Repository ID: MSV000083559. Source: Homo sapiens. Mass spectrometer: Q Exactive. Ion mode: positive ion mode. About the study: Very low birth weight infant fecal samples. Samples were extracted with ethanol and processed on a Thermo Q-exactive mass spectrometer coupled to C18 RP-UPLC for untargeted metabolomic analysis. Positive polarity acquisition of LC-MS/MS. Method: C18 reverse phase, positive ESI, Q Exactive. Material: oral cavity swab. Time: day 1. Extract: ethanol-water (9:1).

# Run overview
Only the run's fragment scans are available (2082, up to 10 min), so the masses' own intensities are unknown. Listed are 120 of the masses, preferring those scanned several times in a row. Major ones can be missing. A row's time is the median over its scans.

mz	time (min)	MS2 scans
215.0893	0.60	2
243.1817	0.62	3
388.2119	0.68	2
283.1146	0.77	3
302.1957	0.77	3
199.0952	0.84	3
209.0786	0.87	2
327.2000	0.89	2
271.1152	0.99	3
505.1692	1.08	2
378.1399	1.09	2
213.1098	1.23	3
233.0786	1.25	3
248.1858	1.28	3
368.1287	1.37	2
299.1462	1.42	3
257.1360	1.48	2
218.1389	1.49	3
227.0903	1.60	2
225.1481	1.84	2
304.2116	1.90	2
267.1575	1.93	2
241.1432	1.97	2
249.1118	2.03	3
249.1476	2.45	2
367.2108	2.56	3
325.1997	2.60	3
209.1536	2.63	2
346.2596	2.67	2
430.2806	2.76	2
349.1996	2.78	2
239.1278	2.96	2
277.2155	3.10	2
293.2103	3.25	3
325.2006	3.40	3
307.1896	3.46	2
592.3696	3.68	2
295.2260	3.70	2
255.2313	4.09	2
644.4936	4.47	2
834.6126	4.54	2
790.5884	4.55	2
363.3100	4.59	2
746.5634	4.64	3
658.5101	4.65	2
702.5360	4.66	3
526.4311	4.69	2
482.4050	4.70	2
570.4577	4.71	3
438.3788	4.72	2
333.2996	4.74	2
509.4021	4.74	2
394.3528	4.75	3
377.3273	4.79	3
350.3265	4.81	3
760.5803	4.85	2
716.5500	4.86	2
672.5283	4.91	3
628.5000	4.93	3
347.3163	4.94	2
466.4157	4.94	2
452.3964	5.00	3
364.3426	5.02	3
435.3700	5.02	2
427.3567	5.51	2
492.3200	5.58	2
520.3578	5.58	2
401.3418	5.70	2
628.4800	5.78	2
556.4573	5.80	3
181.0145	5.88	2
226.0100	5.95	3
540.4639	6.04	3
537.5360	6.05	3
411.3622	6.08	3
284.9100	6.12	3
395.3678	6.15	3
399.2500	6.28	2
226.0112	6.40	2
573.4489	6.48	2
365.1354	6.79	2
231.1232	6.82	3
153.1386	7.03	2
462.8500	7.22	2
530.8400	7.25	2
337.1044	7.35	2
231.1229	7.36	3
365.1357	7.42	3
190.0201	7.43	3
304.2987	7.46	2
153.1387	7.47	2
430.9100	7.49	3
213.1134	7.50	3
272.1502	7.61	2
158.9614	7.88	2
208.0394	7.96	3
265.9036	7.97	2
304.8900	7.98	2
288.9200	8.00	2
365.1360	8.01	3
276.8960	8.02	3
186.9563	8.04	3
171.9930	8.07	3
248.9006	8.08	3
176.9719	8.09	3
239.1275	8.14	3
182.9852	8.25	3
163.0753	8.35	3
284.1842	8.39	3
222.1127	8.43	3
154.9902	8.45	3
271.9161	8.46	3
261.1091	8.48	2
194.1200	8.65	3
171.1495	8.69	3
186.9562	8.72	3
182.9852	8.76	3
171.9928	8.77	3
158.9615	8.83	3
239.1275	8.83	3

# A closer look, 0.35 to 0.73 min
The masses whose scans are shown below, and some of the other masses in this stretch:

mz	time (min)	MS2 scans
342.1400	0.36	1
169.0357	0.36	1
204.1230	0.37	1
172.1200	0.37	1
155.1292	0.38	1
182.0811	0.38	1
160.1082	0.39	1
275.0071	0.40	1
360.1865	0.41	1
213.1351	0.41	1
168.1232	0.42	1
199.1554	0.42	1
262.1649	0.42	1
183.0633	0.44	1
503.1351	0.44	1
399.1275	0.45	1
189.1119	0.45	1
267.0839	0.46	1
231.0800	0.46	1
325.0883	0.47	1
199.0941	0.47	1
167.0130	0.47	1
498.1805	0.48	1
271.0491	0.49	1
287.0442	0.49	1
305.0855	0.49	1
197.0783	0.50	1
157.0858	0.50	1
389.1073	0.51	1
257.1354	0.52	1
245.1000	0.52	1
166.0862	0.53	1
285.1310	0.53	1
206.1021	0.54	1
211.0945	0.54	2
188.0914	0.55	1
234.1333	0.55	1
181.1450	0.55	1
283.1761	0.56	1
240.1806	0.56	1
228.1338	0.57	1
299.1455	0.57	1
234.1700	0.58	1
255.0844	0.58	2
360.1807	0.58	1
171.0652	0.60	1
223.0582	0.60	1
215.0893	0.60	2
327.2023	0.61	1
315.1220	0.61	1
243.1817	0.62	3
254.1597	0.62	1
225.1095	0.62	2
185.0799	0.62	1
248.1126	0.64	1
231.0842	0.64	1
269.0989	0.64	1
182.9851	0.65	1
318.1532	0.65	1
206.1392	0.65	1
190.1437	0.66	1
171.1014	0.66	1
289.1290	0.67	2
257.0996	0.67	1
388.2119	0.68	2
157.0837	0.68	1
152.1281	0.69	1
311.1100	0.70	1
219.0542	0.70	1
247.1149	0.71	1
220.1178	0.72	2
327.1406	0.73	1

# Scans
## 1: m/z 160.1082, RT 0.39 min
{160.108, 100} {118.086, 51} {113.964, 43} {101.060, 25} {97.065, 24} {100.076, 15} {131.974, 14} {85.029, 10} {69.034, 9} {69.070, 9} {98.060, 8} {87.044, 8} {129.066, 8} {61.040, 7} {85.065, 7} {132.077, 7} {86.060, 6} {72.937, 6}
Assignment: C6H14N3O2+; most likely C6H13N3O2 as [M+H]+. No structure assigned. (p = 0.92).
Peak formulas, by exact mass: 69.034 C4H5O+ (loss of C2H9N3O); 69.070 C5H9+ (loss of CH5N3O2); 85.029 C4H5O2+ (loss of C2H9N3); 85.065 C5H9O+ (loss of CH5N3O); 86.060 C4H8NO+ (loss of C2H6N2O); 87.044 C4H7O2+ (loss of C2H7N3); 98.060 C5H8NO+ (loss of CH6N2O); 100.076 C5H10NO+ (loss of CH4N2O); 101.060 C5H9O2+ (loss of CH5N3); 118.086 C5H12NO2+ (loss of CH2N2); 129.066 C5H9N2O2+ (loss of CH5N); 132.077 C4H10N3O2+ (loss of C2H4); 160.108 precursor
Chance of each structure for C6H13N3O2 [M+H]+: ethyl 2-[carbamimidoyl(methyl)amino]acetate, CCOC(=O)CN(C)C(=N)N 0.42; none of these 0.58

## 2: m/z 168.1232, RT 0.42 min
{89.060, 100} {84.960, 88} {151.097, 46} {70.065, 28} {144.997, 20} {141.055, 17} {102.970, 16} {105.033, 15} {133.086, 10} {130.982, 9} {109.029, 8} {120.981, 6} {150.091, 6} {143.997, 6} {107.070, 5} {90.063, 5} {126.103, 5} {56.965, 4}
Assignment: Ion formula C6H18NO4+; adduct and structure open. (p = 1.00).
Peak formulas, by exact mass: 89.060 C4H9O2+; 107.070 C4H11O3+ (loss of C2H7NO); 133.086 C6H13O3+ (loss of H2O + NH3); 151.097 C6H15O4+ (loss of NH3)

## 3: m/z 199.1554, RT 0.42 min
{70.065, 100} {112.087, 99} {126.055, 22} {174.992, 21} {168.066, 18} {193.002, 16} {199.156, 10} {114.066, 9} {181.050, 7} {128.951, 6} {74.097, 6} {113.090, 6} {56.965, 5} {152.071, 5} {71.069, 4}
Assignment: Best ion formula, uncertain: C9H19N4O+. This ion alone may not settle the call. (p = 0.83).
Peak formulas, by exact mass: 70.065 C4H8N+ (loss of C5H11N3O); 74.097 C4H12N+ (loss of C5H7N3O); 112.087 C5H10N3+ (loss of C4H9NO); 114.066 C4H8N3O+ (loss of C5H11N); 199.156 precursor

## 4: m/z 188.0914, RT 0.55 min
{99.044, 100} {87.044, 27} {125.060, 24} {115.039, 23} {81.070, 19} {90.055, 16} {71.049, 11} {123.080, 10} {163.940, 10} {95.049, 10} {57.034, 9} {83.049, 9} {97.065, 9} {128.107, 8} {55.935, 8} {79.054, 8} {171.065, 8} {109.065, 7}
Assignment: [M+H]+ of C8H13NO4; best candidate, uncertain: 2-(4-oxopentanoylamino)propanoic acid, CC(=O)CCC(=O)NC(C)C(=O)O. (p = 0.60).
Peak formulas, by exact mass: 57.034 C3H5O+ (loss of C5H9NO3); 71.049 C4H7O+ (loss of C4H7NO3); 79.054 C6H7+ (loss of C2H7NO4); 81.070 C6H9+ (loss of C2H5NO4); 83.049 C5H7O+ (loss of C3H7NO3); 87.044 C4H7O2+ (loss of C4H7NO2); 90.055 C3H8NO2+ (loss of C5H6O2); 95.049 C6H7O+ (loss of C2H7NO3); 97.065 C6H9O+ (loss of C2H5NO3); 99.044 C5H7O2+ (loss of C3H7NO2); 109.065 C7H9O+ (loss of CH5NO3); 115.039 C5H7O3+ (loss of C3H7NO); 125.060 C7H9O2+ (loss of CH5NO2); 171.065 C8H11O4+ (loss of NH3)
Chance of each structure for C8H13NO4 [M+H]+: 2-(4-oxopentanoylamino)propanoic acid, CC(=O)CCC(=O)NC(C)C(=O)O 0.60; none of these 0.40

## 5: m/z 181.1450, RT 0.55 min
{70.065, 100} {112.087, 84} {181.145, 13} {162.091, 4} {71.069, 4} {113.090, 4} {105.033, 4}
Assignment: Ion formula C9H17N4+; adduct and structure open. This ion alone may not settle the call. (p = 0.94).
Peak formulas, by exact mass: 70.065 C4H8N+ (loss of C5H9N3); 112.087 C5H10N3+ (loss of C4H7N); 181.145 precursor

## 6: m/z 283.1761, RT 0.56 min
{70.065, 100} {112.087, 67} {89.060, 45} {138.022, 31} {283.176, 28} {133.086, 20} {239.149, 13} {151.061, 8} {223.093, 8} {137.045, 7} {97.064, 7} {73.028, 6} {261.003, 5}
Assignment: Fragments with one fitting formula: 89.060 C4H9O2+, 73.028 C3H5O2+, 70.065 C4H8N+. Candidate ion formulas, none certain: C13H23N4O3+ 0.42.

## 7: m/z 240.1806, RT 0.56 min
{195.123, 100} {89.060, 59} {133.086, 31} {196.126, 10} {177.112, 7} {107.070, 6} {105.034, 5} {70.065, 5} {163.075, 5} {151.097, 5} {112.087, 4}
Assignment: Likely 3,6,9,12-Tetraoxatetradecan-1-ol, CCOCCOCCOCCOCCO (C10H22O5, [M+NH4]+). (p = 0.73).
Peak formulas, by exact mass: 89.060 C4H9O2+; 107.070 C4H11O3+ (loss of C6H15NO2); 151.097 C6H15O4+ (loss of C4H11NO); 177.112 C8H17O4+; 195.123 C8H19O5+ (loss of C2H7N)
Chance of each structure for C10H22O5 [M+NH4]+: 3,6,9,12-Tetraoxatetradecan-1-ol, CCOCCOCCOCCOCCO 0.73; none of these 0.27

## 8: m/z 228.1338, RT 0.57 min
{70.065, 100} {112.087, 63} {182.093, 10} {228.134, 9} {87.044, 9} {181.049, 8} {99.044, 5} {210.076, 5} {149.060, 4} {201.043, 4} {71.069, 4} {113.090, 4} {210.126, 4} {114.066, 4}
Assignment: C10H18N3O3+; most likely C10H17N3O3 as [M+H]+. No structure assigned. This scan alone may not settle the call. (p = 0.71).
Peak formulas, by exact mass: 70.065 C4H8N+ (loss of C6H10N2O3); 87.044 C4H7O2+ (loss of C6H11N3O); 99.044 C5H7O2+ (loss of C5H11N3O); 112.087 C5H10N3+ (loss of C5H8O3); 114.066 C4H8N3O+ (loss of C6H10O2); 149.060 C9H9O2+; 182.093 C8H12N3O2+ (loss of C2H6O); 228.134 precursor

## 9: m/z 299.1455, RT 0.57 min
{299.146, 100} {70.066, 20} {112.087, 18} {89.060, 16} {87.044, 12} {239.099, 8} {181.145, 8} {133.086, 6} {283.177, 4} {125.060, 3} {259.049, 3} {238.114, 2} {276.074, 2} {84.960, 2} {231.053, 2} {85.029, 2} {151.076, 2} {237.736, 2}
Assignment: Fragments with one fitting formula: 89.060 C4H9O2+, 87.044 C4H7O2+, 85.029 C4H5O2+, 70.066 C4H8N+.

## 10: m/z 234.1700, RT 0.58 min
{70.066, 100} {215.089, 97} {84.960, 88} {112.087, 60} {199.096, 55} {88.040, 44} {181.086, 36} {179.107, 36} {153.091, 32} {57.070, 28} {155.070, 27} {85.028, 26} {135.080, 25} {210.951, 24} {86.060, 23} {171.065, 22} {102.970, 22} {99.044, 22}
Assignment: Best ion formula, uncertain: C11H24NO4+.

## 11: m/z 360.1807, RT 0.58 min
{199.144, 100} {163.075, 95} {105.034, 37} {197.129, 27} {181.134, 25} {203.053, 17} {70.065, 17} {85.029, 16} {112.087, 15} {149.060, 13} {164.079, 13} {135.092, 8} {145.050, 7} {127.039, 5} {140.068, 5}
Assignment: Best ion formula, uncertain: C20H26NO5+.

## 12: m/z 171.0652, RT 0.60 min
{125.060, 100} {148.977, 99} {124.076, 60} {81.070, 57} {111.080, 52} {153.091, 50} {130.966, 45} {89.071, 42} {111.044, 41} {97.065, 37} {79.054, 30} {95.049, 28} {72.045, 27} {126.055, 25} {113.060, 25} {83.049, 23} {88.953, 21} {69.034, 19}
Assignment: Comes out with scan 4, and the two masses fit one molecule, C8H13NO4, as [M+H]+ there and [M+H-NH3]+ here. Going by this scan only: Mass differences fit CH2O2 to 125.060, C2H4O2 to 111.044, C2H2O3 to 97.065. Fragments with one fitting formula: 89.071 C3H9N2O+, 81.070 C6H9+, 79.054 C6H7+.

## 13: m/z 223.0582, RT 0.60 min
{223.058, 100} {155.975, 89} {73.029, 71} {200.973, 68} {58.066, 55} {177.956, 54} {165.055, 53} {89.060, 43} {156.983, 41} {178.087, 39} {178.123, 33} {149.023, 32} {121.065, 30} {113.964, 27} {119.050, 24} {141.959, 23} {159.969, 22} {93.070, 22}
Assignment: Fragments with one fitting formula: 93.070 C7H9+, 89.060 C4H9O2+, 73.029 C3H5O2+, 58.066 C3H8N+.

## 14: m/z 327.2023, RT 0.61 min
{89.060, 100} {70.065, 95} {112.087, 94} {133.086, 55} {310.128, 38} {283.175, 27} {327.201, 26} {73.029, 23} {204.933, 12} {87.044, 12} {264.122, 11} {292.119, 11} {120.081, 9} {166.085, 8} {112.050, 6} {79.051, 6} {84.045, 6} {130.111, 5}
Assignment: Fragments with one fitting formula: 120.081 C8H10N+, 89.060 C4H9O2+, 87.044 C4H7O2+, 84.045 C4H6NO+, 73.029 C3H5O2+, 70.065 C4H8N+. Candidate ion formulas, none certain: C15H27N4O4+ 0.23.

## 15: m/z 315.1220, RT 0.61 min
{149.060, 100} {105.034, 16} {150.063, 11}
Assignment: Likely Diethylene glycol dibenzoate, O=C(OCCOCCOC(=O)c1ccccc1)c1ccccc1 (C18H18O5, [M+H]+). (p = 0.84).
Peak formulas, by exact mass: 105.034 C7H5O+ benzoyl; 149.060 C9H9O2+ (loss of C9H10O3)
Chance of each structure for C18H18O5 [M+H]+: Diethylene glycol dibenzoate, O=C(OCCOCCOC(=O)c1ccccc1)c1ccccc1 0.84; none of these 0.16

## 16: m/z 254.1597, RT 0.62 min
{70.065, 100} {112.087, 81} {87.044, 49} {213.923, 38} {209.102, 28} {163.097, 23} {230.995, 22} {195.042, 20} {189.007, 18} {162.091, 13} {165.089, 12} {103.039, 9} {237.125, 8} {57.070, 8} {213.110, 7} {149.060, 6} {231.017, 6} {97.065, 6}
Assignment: Best ion formula, uncertain: C10H24NO6+.

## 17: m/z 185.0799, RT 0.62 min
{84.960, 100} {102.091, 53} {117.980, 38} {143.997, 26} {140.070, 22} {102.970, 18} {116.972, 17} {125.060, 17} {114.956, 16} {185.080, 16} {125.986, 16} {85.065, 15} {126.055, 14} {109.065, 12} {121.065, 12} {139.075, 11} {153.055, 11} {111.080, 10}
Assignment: Ion formula C9H13O4+; adduct and structure open. This scan alone may not settle the call. Some main peaks are unassigned, so the spectrum may be mixed.

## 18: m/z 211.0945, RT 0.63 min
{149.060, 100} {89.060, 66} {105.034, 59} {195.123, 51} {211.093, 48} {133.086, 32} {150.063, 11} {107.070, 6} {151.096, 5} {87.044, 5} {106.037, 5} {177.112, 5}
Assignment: Best ion formula, uncertain: C9H16NaO4+. This spectrum alone may not be enough to confirm it.

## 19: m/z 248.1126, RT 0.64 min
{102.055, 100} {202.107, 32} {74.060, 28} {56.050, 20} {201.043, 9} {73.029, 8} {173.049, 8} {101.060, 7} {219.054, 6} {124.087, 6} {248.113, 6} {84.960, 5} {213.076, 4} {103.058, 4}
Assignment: Best ion formula, uncertain: C10H18NO6+. (p = 0.69).
Peak formulas, by exact mass: 56.050 C3H6N+ (loss of C7H12O6); 73.029 C3H5O2+ (loss of C7H13NO4); 74.060 C3H8NO+ (loss of C7H10O5); 101.060 C5H9O2+ (loss of C5H9NO4); 102.055 C4H8NO2+ (loss of C6H10O4); 202.107 C9H16NO4+ (loss of CH2O2); 213.076 C10H13O5+ (loss of H2O + NH3); 248.113 precursor

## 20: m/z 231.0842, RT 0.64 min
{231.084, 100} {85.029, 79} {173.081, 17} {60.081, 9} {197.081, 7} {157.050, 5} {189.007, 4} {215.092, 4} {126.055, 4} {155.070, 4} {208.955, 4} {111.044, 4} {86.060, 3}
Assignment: C8H16NaO6+; most likely C8H16O6 as [M+Na]+. No structure assigned. This scan alone may not settle the call. (p = 0.83).
Peak formulas, by exact mass: 85.029 C4H5O2+; 111.044 C6H7O2+; 155.070 C8H11O3+; 157.050 C7H9O4+; 173.081 C8H13O4+; 231.084 precursor

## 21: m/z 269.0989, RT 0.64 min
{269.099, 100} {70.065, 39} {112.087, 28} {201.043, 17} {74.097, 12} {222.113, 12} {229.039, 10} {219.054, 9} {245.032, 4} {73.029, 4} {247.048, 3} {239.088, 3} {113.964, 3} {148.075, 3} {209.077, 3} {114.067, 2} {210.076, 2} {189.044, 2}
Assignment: Fragments with one fitting formula: 73.029 C3H5O2+.

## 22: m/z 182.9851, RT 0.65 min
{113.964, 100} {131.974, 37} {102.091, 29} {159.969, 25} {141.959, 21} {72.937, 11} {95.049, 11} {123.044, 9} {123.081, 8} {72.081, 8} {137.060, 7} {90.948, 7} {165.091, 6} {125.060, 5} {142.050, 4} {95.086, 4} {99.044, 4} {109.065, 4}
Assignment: Probably not a sample metabolite as such: iron adduct ion, FeC5H7N2O2+. (p = 0.70)

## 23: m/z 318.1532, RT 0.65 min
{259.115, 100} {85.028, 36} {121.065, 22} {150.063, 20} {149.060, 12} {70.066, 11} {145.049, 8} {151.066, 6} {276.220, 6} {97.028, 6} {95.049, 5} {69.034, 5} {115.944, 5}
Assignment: Ion formula C14H24NO7+; adduct and structure open.

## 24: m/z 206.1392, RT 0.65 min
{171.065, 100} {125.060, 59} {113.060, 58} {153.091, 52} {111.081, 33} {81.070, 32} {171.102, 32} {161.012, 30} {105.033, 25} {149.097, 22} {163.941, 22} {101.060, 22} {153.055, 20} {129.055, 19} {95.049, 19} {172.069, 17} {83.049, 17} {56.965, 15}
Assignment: Best ion formula, uncertain: C9H20NO4+. (p = 0.81).
Peak formulas, by exact mass: 81.070 C6H9+; 83.049 C5H7O+; 95.049 C6H7O+; 101.060 C5H9O2+ (loss of C4H11NO2); 105.033 C7H5O+; 111.081 C7H11O+; 113.060 C6H9O2+; 125.060 C7H9O2+; 129.055 C6H9O3+; 153.091 C9H13O2+ (loss of 2 H2O + NH3); 171.102 C9H15O3+ (loss of H2O + NH3)

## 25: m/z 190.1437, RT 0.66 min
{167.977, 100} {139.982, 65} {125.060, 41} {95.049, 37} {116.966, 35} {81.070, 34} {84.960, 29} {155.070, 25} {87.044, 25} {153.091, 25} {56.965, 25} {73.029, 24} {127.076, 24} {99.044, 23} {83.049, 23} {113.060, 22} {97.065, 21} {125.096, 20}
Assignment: C9H20NO3+; most likely C9H16O3 as [M+NH4]+. No structure assigned.

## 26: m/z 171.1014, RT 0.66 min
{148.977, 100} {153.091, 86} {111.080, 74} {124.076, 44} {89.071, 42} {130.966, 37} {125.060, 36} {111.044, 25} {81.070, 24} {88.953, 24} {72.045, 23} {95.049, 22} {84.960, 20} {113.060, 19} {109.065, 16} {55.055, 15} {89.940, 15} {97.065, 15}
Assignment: Mass differences fit H2O to 153.091, C2H6O to 125.060, C2H4O2 to 111.080. Fragments with one fitting formula: 81.070 C6H9+, 55.055 C4H7+.

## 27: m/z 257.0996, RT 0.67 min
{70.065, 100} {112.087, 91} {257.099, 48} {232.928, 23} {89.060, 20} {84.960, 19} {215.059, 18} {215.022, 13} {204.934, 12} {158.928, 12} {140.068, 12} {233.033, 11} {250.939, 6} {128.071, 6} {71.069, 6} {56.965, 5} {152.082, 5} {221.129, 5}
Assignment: Fragments with one fitting formula: 89.060 C4H9O2+, 70.065 C4H8N+.

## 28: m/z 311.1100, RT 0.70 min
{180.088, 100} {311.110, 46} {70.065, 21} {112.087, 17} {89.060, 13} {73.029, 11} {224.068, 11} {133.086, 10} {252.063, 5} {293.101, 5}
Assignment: Fragments with one fitting formula: 89.060 C4H9O2+, 73.029 C3H5O2+, 70.065 C4H8N+.

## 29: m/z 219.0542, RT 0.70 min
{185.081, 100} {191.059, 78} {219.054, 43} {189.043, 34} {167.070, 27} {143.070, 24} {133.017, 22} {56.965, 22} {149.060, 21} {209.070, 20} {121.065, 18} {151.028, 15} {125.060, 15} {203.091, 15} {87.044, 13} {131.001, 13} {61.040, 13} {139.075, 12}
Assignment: Probably not a sample metabolite as such: calcium adduct ion, CaC7H15O5+. This scan alone may not settle the call. (p = 0.95)

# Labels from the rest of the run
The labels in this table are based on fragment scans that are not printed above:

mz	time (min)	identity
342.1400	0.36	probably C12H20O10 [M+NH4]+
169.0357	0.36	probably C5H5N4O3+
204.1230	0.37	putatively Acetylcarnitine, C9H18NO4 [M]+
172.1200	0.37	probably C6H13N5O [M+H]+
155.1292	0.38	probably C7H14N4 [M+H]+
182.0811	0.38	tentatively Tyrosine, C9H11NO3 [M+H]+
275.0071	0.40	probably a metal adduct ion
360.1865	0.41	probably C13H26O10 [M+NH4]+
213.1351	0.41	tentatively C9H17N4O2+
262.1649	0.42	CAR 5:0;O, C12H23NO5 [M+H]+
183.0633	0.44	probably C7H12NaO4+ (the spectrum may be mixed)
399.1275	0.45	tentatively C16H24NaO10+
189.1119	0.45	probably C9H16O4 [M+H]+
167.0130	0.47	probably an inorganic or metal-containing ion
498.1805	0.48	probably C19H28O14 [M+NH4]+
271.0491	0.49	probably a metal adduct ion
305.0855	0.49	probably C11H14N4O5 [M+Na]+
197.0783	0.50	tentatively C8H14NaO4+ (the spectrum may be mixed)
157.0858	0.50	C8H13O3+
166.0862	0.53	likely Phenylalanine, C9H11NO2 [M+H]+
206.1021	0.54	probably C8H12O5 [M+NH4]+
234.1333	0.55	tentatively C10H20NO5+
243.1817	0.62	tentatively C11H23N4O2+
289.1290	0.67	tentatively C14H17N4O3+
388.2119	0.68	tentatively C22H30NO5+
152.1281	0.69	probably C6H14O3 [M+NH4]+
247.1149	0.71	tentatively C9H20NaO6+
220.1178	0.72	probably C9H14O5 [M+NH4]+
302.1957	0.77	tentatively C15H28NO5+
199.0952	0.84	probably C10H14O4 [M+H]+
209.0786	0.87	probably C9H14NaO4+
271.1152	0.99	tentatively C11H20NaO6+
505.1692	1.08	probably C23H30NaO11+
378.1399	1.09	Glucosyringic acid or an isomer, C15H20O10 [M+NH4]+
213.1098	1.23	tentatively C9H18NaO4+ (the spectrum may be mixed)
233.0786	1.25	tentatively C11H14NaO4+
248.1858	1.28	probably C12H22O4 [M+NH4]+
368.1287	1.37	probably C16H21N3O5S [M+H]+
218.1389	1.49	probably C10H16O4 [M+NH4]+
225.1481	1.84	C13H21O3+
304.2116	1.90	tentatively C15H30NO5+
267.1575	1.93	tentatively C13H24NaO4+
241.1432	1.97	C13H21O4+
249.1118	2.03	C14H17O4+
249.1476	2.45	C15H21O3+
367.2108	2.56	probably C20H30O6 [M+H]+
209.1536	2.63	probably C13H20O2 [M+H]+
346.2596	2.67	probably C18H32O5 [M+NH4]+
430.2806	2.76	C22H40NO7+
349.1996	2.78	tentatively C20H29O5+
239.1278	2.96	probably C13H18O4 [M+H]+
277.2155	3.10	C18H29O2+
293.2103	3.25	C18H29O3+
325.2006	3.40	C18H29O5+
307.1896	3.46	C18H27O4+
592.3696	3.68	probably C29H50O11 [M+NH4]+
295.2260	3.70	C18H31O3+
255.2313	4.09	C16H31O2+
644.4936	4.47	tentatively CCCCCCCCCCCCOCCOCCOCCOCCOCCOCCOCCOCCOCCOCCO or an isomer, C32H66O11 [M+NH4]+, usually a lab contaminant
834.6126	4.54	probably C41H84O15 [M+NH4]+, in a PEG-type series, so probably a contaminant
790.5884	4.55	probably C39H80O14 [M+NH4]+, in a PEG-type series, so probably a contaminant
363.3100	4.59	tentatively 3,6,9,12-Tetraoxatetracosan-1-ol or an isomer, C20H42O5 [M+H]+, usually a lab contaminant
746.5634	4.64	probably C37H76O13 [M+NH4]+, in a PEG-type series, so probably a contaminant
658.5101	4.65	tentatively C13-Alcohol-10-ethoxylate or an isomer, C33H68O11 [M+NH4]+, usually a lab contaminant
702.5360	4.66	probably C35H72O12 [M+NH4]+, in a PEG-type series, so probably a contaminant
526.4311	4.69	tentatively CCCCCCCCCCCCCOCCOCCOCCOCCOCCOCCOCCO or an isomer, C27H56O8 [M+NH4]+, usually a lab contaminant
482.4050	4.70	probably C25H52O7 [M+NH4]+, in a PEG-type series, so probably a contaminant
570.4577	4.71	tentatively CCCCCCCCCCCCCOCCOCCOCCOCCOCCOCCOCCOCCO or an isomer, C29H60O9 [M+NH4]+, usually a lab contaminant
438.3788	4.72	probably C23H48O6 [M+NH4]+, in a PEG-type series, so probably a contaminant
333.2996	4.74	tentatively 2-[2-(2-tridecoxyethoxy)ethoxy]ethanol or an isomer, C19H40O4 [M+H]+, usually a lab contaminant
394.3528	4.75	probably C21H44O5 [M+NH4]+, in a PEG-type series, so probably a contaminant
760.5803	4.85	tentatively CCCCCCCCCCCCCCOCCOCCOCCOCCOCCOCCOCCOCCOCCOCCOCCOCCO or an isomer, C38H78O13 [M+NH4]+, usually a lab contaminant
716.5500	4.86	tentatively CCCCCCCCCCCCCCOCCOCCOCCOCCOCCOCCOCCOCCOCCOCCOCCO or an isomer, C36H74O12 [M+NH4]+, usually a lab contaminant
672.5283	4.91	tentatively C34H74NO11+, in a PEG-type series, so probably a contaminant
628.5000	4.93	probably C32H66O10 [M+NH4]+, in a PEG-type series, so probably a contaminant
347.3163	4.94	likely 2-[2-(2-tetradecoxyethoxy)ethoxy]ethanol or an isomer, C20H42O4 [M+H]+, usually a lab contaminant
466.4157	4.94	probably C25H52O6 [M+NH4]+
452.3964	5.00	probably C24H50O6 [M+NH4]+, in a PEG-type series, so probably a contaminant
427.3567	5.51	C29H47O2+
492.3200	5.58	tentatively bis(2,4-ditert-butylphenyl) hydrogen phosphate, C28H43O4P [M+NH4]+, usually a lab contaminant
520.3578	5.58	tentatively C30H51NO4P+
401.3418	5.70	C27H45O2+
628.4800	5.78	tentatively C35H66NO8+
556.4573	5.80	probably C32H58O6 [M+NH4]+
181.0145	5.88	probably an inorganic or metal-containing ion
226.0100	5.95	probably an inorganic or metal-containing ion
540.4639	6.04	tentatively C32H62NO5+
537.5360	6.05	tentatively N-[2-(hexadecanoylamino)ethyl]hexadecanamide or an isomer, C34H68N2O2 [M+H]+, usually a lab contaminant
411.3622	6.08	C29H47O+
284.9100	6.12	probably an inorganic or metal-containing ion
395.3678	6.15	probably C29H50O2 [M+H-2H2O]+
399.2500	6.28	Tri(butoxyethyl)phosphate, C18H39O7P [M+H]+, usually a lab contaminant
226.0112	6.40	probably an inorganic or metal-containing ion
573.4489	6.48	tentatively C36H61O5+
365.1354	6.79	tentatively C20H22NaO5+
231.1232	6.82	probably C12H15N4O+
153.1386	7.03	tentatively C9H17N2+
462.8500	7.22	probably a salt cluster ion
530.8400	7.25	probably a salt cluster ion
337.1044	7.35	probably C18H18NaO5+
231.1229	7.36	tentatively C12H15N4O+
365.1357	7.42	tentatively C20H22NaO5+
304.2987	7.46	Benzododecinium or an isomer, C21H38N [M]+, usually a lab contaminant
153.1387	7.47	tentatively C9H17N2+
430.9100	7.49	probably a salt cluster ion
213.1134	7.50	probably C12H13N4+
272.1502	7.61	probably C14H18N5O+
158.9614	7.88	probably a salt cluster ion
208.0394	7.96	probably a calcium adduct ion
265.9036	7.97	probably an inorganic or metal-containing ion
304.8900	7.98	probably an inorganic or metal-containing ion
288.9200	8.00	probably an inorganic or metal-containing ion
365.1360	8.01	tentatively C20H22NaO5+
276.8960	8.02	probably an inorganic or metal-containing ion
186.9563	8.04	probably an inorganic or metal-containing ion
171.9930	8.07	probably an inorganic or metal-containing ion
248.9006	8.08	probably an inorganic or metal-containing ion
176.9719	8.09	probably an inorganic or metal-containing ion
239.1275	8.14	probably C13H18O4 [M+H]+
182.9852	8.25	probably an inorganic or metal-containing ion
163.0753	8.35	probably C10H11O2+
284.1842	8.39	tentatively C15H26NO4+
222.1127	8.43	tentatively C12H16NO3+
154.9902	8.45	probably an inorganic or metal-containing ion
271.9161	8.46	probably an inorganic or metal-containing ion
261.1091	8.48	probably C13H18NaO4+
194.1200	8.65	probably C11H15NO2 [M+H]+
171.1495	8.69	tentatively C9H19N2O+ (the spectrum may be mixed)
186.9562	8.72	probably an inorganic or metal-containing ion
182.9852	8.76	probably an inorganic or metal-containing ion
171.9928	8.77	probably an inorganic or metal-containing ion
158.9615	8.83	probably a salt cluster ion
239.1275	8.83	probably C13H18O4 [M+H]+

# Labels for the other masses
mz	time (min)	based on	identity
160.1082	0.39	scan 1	probably C6H13N3O2 [M+H]+
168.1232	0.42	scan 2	C6H18NO4+
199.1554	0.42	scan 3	tentatively C9H19N4O+
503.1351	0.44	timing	probably [M+Na]+ of the molecule that gives 498.1805 (C19H28O14)
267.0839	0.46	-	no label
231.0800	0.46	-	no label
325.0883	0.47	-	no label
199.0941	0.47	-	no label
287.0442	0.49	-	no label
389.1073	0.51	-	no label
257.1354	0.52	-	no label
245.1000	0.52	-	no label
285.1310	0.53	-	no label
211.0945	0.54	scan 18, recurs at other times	tentatively C9H16NaO4+ (perhaps background, or a peak's tail)
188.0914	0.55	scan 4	tentatively 2-(4-oxopentanoylamino)propanoic acid, C8H13NO4 [M+H]+
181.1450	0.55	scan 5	probably C9H17N4+
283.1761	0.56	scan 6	no label
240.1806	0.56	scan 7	likely 3,6,9,12-Tetraoxatetradecan-1-ol, C10H22O5 [M+NH4]+, usually a lab contaminant
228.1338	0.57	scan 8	probably C10H17N3O3 [M+H]+
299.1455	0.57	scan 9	no label
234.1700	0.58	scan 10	tentatively C11H24NO4+
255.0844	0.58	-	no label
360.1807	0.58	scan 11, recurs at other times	tentatively C20H26NO5+ (perhaps background, or a peak's tail)
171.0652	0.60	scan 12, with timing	probably [M+H-NH3]+ of the molecule that gives 188.0914 (tentatively 2-(4-oxopentanoylamino)propanoic acid)
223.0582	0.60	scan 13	no label
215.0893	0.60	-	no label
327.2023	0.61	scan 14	no label
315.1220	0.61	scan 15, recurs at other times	likely Diethylene glycol dibenzoate, C18H18O5 [M+H]+, usually a lab contaminant (perhaps background, or a peak's tail)
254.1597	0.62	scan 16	tentatively C10H24NO6+
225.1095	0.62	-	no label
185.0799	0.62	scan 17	probably C9H13O4+ (the spectrum may be mixed)
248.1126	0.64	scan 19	tentatively C10H18NO6+
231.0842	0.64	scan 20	probably C8H16O6 [M+Na]+
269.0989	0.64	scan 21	no label
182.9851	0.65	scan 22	probably an iron adduct ion
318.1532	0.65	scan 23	probably C14H24NO7+
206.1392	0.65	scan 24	tentatively C9H20NO4+
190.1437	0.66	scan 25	probably C9H16O3 [M+NH4]+
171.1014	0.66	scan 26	no label
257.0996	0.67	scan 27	no label
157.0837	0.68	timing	probably [M+Na]+ of the molecule that gives 152.1281 (C6H14O3)
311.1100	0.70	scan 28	no label
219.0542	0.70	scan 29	probably a calcium adduct ion
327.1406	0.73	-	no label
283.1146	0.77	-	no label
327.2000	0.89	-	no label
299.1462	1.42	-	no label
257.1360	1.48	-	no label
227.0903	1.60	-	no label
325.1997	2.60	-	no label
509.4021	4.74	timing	probably [M+H]+ of the molecule that gives 526.4311 (tentatively CCCCCCCCCCCCCOCCOCCOCCOCCOCCOCCOCCO or an isomer), usually a lab contaminant
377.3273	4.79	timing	probably [M+H]+ of the molecule that gives 394.3528 (C21H44O5), in a PEG-type series, so probably a contaminant
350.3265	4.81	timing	probably [M+NH4]+ of the molecule that gives 333.2996 (tentatively 2-[2-(2-tridecoxyethoxy)ethoxy]ethanol or an isomer), usually a lab contaminant
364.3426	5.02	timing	probably [M+NH4]+ of the molecule that gives 347.3163 (likely 2-[2-(2-tetradecoxyethoxy)ethoxy]ethanol or an isomer), usually a lab contaminant
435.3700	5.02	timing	probably [M+H]+ of the molecule that gives 452.3964 (C24H50O6), in a PEG-type series, so probably a contaminant
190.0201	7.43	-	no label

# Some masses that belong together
- At 0.48 min, 2 masses probably come from one molecule, C19H28O14: 498.1805 [M+NH4]+ and 503.1351 [M+Na]+.
- At 0.55 min, 2 masses probably come from one molecule, tentatively 2-(4-oxopentanoylamino)propanoic acid (C8H13NO4): 188.0914 [M+H]+ and 171.0652 [M+H-NH3]+.
- At 0.69 min, 2 masses probably come from one molecule, C6H14O3: 152.1281 [M+NH4]+ and 157.0837 [M+Na]+.
- At 4.69 min, 2 masses probably come from one molecule, tentatively CCCCCCCCCCCCCOCCOCCOCCOCCOCCOCCOCCO or an isomer (C27H56O8), usually a lab contaminant: 526.4311 [M+NH4]+ and 509.4021 [M+H]+.
- At 4.74 min, 2 masses probably come from one molecule, tentatively 2-[2-(2-tridecoxyethoxy)ethoxy]ethanol or an isomer (C19H40O4), usually a lab contaminant: 333.2996 [M+H]+ and 350.3265 [M+NH4]+.
- At 4.75 min, 2 masses probably come from one molecule, C21H44O5, in a PEG-type series, so probably a contaminant: 394.3528 [M+NH4]+ and 377.3273 [M+H]+.
- At 4.94 min, 2 masses probably come from one molecule, likely 2-[2-(2-tetradecoxyethoxy)ethoxy]ethanol or an isomer (C20H42O4), usually a lab contaminant: 347.3163 [M+H]+ and 364.3426 [M+NH4]+.
- At 5.00 min, 2 masses probably come from one molecule, C24H50O6, in a PEG-type series, so probably a contaminant: 452.3964 [M+NH4]+ and 435.3700 [M+H]+.